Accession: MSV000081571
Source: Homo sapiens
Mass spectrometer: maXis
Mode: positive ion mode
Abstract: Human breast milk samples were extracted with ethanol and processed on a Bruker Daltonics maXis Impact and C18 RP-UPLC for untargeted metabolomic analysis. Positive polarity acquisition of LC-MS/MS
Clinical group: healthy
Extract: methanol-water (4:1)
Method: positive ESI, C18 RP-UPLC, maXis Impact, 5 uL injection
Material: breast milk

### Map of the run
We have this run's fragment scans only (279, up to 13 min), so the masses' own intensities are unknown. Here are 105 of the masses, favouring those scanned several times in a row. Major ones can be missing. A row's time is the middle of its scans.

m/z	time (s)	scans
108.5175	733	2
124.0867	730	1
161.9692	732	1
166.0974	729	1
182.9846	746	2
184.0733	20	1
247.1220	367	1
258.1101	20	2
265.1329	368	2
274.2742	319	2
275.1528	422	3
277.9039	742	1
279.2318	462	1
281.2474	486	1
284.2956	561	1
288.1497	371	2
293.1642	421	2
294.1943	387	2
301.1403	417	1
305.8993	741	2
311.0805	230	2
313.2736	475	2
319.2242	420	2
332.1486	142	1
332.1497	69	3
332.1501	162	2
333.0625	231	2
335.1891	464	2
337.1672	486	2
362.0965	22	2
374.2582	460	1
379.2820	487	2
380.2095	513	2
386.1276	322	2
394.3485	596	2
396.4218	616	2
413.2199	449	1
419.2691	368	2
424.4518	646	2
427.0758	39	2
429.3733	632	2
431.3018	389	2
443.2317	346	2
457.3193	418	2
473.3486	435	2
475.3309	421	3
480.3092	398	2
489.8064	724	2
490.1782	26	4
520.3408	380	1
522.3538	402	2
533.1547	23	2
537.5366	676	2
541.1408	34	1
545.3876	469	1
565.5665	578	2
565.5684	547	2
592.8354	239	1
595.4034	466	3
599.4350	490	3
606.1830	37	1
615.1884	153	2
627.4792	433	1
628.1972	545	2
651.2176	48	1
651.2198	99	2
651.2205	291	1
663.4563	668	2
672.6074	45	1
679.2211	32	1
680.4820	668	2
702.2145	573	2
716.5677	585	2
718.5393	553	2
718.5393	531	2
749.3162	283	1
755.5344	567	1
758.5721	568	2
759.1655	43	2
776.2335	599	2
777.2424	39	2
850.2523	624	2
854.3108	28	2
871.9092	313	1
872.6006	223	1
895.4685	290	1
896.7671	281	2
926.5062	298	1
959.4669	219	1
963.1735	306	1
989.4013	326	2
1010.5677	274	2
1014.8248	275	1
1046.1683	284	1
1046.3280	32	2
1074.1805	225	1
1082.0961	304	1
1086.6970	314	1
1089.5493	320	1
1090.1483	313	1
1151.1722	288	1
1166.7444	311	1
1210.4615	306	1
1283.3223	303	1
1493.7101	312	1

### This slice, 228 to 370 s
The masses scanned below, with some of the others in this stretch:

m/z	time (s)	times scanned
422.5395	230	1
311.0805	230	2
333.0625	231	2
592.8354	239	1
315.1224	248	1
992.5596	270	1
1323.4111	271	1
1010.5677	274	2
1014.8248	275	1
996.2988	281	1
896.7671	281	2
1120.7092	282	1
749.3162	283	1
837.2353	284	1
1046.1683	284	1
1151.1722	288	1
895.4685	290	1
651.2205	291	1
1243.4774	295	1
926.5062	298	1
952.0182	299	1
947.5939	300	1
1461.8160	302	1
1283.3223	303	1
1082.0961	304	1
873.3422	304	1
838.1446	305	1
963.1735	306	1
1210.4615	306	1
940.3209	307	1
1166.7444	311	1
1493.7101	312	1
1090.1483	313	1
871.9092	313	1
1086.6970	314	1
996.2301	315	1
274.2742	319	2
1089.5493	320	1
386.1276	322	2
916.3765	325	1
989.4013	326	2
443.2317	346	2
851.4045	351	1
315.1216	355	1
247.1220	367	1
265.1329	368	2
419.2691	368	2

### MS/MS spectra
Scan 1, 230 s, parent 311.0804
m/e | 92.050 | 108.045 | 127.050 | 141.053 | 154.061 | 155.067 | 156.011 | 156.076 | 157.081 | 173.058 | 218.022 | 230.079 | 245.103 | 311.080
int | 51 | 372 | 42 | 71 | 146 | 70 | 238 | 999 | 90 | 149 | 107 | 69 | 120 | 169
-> [M+H]+ of C12H14N4O4S, probably Sulfadimethoxine, COc1cc(NS(=O)(=O)c2ccc(N)cc2)nc(OC)n1. Confidence 0.78. Likely class: Benzene and substituted derivatives.
Possible structures for C12H14N4O4S [M+H]+ (probability):
Sulfadimethoxine, COc1cc(NS(=O)(=O)c2ccc(N)cc2)nc(OC)n1, p=78%
sulphamoprine, COc1cc(OC)nc(NS(=O)(=O)c2ccc(N)cc2)n1, p=9%
Sulfadoxine, COc1ncnc(NS(=O)(=O)c2ccc(N)cc2)c1OC, p=5%
none of these, p=8%

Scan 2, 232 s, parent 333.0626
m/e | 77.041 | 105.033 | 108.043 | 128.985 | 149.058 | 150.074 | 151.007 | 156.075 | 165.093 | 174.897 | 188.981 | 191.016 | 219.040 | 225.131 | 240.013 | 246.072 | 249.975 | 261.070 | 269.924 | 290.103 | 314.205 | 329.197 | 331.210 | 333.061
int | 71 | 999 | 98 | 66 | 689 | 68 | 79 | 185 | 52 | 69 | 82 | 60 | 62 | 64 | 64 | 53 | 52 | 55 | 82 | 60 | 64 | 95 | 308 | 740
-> Appears at about the same time as scan 1, and the two masses fit one molecule, C12H14N4O4S, as [M+H]+ there and [M+Na]+ here. Tentatively Sulfadimethoxine, COc1cc(NS(=O)(=O)c2ccc(N)cc2)nc(OC)n1 (C12H14N4O4S, [M+Na]+). Confidence 0.53. Likely class: Benzene and substituted derivatives. This ion alone may not settle the call.

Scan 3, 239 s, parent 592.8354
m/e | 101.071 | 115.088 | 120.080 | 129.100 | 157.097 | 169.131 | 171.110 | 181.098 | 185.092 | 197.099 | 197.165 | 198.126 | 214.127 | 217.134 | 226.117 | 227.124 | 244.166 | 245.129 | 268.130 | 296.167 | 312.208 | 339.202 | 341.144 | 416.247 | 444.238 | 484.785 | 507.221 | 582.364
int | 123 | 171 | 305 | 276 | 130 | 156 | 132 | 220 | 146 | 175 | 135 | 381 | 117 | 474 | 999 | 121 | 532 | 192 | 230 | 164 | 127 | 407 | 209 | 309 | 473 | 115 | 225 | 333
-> Small ions: 120.080 C8H10N+, 101.071 C4H9N2O+. No confident formula. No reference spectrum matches.

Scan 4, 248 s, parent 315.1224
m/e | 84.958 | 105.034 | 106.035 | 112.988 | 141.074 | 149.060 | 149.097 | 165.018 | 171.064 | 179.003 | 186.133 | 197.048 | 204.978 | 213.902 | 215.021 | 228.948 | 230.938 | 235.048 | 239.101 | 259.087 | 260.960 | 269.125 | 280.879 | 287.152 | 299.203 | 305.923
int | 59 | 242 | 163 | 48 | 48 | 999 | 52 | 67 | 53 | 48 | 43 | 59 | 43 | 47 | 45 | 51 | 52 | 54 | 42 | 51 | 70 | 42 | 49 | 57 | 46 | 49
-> Tentatively Diethylene glycol dibenzoate, O=C(OCCOCCOC(=O)c1ccccc1)c1ccccc1 (C18H18O5, [M+H]+). Confidence 0.53.
Possible structures for C18H18O5 [M+H]+ (probability):
Diethylene glycol dibenzoate, O=C(OCCOCCOC(=O)c1ccccc1)c1ccccc1, p=53%
none of these, p=47%

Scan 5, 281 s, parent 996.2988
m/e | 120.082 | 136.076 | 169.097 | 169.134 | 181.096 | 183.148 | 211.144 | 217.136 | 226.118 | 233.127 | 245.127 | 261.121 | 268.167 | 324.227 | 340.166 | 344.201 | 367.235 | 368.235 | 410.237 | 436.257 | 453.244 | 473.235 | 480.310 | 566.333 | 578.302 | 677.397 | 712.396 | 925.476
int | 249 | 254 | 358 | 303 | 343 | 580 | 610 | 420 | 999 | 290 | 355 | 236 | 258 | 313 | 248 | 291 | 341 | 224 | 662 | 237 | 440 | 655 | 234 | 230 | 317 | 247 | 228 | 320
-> Small ions: 169.134 C9H17N2O+, 169.097 C8H13N2O2+, 136.076 C8H10NO+. No confident formula. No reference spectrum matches.

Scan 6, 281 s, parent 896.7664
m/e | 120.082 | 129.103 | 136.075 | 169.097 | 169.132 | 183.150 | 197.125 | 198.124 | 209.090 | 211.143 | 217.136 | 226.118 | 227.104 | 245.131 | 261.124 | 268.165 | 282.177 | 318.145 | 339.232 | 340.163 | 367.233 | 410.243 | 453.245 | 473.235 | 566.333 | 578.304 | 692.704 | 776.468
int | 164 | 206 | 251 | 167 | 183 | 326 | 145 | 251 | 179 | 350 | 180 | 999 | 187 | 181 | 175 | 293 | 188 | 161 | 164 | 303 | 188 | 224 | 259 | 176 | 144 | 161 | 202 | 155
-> Small ions: 129.103 C6H13N2O+. No confident formula. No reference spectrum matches.

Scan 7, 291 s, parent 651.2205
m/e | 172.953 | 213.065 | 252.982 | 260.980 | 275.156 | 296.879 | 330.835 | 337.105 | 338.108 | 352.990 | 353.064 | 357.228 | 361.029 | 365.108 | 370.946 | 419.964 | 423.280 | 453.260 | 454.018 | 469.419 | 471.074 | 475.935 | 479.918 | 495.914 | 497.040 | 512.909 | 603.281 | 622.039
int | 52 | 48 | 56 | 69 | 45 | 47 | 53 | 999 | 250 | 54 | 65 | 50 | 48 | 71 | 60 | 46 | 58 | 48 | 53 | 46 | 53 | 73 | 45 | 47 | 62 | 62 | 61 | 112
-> Best ion formula, uncertain: C36H36NaO10+. Confidence 0.52.

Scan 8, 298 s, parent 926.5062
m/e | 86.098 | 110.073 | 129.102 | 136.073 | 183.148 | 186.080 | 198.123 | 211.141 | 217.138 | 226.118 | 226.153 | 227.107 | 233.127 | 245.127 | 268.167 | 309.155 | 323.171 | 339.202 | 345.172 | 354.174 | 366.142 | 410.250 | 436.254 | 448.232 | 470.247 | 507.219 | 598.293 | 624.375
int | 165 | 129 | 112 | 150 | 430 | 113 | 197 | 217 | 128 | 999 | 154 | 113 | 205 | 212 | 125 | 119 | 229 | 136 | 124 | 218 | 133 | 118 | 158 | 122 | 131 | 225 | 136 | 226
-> Best ion formula, uncertain: C47H76NO17+. This scan alone may not settle the call.

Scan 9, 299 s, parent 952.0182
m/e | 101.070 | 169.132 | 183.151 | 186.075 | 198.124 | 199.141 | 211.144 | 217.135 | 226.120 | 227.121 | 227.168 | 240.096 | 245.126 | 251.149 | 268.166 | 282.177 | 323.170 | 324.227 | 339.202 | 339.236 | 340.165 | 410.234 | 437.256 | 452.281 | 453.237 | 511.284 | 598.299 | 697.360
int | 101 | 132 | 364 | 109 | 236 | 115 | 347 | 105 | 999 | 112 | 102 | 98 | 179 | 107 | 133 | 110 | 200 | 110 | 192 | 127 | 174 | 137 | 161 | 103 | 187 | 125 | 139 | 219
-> Small ions: 101.070 C4H9N2O+. No confident formula. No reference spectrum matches.

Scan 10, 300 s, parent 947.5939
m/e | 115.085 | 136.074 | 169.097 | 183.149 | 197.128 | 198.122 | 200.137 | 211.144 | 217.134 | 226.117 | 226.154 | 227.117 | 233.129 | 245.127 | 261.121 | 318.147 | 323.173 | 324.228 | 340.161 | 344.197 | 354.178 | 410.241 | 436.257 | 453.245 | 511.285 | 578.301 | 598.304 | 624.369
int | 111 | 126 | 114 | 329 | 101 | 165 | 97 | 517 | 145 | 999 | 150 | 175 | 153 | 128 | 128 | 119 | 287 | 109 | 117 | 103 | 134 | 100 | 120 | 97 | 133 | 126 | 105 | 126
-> Small ions: 169.097 C8H13N2O2+. No confident formula. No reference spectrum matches.

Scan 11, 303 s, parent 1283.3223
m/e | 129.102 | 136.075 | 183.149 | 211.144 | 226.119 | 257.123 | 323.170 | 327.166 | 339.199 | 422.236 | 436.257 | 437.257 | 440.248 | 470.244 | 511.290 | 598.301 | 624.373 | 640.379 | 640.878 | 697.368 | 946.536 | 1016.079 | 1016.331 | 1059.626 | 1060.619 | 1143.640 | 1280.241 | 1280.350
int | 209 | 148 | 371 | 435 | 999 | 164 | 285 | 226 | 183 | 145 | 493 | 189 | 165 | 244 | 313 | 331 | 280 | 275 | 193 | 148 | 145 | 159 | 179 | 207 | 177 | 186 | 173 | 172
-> Small ions: 129.102 C6H13N2O+. No confident formula. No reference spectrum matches.

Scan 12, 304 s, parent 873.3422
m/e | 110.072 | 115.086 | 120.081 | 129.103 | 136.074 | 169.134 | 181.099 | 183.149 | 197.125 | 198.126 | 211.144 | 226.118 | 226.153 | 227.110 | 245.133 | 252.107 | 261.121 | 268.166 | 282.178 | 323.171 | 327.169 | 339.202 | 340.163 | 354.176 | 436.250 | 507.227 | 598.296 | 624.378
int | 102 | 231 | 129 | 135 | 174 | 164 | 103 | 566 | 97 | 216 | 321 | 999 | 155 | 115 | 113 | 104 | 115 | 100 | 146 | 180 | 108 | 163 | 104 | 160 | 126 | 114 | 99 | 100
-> Small ions: 169.134 C9H17N2O+, 129.103 C6H13N2O+, 120.081 C8H10N+, 115.086 C5H11N2O+. No confident formula. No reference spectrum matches.

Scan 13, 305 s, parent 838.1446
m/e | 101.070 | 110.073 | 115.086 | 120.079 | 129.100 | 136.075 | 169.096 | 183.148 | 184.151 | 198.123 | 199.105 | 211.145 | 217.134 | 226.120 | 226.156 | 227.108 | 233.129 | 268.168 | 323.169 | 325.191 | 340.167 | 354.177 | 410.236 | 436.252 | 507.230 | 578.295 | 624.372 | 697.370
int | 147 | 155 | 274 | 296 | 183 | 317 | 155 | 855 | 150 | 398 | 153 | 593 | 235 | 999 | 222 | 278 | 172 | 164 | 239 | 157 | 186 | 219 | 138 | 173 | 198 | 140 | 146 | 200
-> Small ions: 115.086 C5H11N2O+, 101.070 C4H9N2O+. No confident formula. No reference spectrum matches.

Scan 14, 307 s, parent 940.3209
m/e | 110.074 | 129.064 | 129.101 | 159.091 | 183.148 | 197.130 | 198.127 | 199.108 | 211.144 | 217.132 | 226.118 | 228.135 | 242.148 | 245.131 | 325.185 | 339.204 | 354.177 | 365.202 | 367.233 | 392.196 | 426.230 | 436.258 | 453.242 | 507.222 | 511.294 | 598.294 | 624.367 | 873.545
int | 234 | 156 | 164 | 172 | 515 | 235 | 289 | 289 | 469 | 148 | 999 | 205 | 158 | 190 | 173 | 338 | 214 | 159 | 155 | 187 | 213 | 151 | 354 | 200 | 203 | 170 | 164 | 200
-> Small ions: 159.091 C10H11N2+. No confident formula. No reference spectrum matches.

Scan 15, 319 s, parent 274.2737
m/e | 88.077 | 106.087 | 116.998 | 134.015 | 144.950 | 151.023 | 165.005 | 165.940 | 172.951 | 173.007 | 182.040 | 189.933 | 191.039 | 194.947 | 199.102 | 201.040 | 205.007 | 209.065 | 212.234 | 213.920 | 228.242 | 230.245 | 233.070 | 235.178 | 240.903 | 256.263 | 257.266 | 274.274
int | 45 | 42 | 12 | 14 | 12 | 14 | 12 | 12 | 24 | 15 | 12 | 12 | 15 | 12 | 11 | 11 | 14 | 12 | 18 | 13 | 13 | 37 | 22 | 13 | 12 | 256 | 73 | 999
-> Precursor loses H2O to 256.263. Likely formula C16H35NO2 ([M+H]+, ion C16H36NO2+). Confidence 0.84.
Possible structures (probability):
Palmitic acid, CCCCCCCCCCCCCCCC(=O)O as [M+NH4]+, p=11%
Lauryldiethanolamine, CCCCCCCCCCCCN(CCO)CCO as [M+H]+, p=6%
none of these, p=83%

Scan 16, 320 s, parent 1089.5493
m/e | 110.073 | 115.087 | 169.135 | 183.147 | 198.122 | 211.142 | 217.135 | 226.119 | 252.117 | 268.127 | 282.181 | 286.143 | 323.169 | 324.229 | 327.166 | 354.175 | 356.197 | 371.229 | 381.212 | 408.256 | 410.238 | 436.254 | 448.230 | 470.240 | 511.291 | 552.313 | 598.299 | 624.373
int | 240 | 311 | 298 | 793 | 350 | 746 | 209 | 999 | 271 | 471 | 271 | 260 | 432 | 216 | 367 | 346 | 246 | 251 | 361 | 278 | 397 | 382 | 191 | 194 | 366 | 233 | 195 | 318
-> Small ions: 115.087 C5H11N2O+. No confident formula. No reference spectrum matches.

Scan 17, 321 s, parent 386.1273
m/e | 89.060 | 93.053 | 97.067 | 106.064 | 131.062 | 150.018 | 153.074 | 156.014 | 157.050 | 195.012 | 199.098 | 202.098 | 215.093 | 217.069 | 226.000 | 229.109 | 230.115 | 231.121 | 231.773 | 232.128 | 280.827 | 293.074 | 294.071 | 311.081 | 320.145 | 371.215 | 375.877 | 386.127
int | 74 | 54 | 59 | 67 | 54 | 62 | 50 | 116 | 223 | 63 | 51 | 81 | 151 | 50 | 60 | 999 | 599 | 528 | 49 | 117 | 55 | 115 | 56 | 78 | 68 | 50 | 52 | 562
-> Likely formula C18H19N5O3S ([M+H]+, ion C18H20N5O3S+). Confidence 0.79.
Possible structures for C18H19N5O3S [M+H]+ (probability):
COc1ccc(C)c(Nc2nccnc2NS(=O)(=O)c2cccc(N)c2)c1, p=16%
Nc1ccc(S(=O)(=O)Nc2nc3ccccc3nc2N2CCOCC2)cc1, p=5%
none of these, p=79%

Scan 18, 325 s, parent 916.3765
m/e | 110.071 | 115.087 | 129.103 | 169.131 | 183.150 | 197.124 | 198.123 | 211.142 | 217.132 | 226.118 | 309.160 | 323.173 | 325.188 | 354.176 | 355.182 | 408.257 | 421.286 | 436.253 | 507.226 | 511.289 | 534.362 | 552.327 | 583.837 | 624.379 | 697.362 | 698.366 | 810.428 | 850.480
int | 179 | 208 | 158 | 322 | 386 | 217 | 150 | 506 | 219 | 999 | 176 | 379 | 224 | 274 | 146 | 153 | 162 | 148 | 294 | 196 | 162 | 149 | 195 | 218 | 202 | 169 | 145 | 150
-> Small ions: 115.087 C5H11N2O+, 110.071 C5H8N3+. No confident formula. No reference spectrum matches.

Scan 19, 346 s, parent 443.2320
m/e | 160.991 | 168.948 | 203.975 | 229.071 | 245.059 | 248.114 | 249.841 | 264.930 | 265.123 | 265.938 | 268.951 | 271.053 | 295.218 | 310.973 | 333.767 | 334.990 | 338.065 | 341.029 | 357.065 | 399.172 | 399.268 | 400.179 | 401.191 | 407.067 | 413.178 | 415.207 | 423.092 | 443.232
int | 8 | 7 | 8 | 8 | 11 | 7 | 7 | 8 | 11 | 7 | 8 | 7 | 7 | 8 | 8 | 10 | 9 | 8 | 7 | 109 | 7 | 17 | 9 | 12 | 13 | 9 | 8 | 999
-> Fragment formulas: 295.218 C20H27N2+, 265.123 C18H17O2+, 245.059 C17H9O2+. Composition C28H31N2O3+; not identified further.

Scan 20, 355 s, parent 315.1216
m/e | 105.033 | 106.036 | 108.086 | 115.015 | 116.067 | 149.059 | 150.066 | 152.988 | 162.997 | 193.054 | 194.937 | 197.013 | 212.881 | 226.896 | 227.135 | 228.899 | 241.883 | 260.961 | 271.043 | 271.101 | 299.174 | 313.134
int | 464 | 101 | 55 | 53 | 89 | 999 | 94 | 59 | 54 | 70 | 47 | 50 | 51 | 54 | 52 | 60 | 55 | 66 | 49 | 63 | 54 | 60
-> Best ion formula, uncertain: C16H20NaO5+. This scan alone may not settle the call. Confidence 0.71.
Possible structures for C16H20O5 [M+Na]+ (probability):
2-[2-(2-prop-2-ynoxyethoxy)ethoxy]ethyl benzoate, C#CCOCCOCCOCCOC(=O)c1ccccc1, p=24%
none of these, p=76%

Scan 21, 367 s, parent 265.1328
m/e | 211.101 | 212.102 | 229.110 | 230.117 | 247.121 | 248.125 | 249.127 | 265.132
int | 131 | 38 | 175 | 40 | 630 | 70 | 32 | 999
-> Precursor loses H2O to 247.121. Best ion formula, uncertain: C17H17N2O+. This scan alone may not settle the call.

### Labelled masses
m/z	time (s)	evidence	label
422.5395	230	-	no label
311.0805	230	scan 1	likely Sulfadimethoxine, C12H14N4O4S [M+H]+, often an added standard
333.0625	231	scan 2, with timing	probably [M+Na]+ of the molecule that gives 311.0805 (likely Sulfadimethoxine), often an added standard
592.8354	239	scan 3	no label
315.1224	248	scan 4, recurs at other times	tentatively Diethylene glycol dibenzoate, C18H18O5 [M+H]+, usually a lab contaminant (perhaps background, or a peak's tail)
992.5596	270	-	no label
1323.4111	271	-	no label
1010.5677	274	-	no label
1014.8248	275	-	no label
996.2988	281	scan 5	no label
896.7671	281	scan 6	no label
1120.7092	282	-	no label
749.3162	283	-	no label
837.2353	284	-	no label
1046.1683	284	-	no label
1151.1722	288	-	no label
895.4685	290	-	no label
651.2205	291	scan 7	tentatively C36H36NaO10+
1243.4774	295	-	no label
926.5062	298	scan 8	tentatively C47H76NO17+
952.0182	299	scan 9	no label
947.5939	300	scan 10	no label
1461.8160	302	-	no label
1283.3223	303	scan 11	no label
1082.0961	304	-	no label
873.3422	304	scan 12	no label
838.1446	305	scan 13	no label
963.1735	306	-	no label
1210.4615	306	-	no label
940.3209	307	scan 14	no label
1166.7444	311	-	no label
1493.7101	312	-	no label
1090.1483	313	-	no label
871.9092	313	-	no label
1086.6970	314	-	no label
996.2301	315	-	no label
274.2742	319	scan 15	probably C16H35NO2 [M+H]+
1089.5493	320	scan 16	no label
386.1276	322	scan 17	probably C18H19N5O3S [M+H]+
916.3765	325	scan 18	no label
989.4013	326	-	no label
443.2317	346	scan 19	probably C28H31N2O3+
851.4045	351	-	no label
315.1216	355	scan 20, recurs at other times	tentatively C16H20NaO5+ (perhaps background, or a peak's tail)
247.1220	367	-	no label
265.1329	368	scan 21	tentatively C17H17N2O+
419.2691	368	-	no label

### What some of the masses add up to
- At 230 s, 2 masses probably come from one molecule, likely Sulfadimethoxine (C12H14N4O4S), often an added standard: 311.0805 [M+H]+ and 333.0625 [M+Na]+.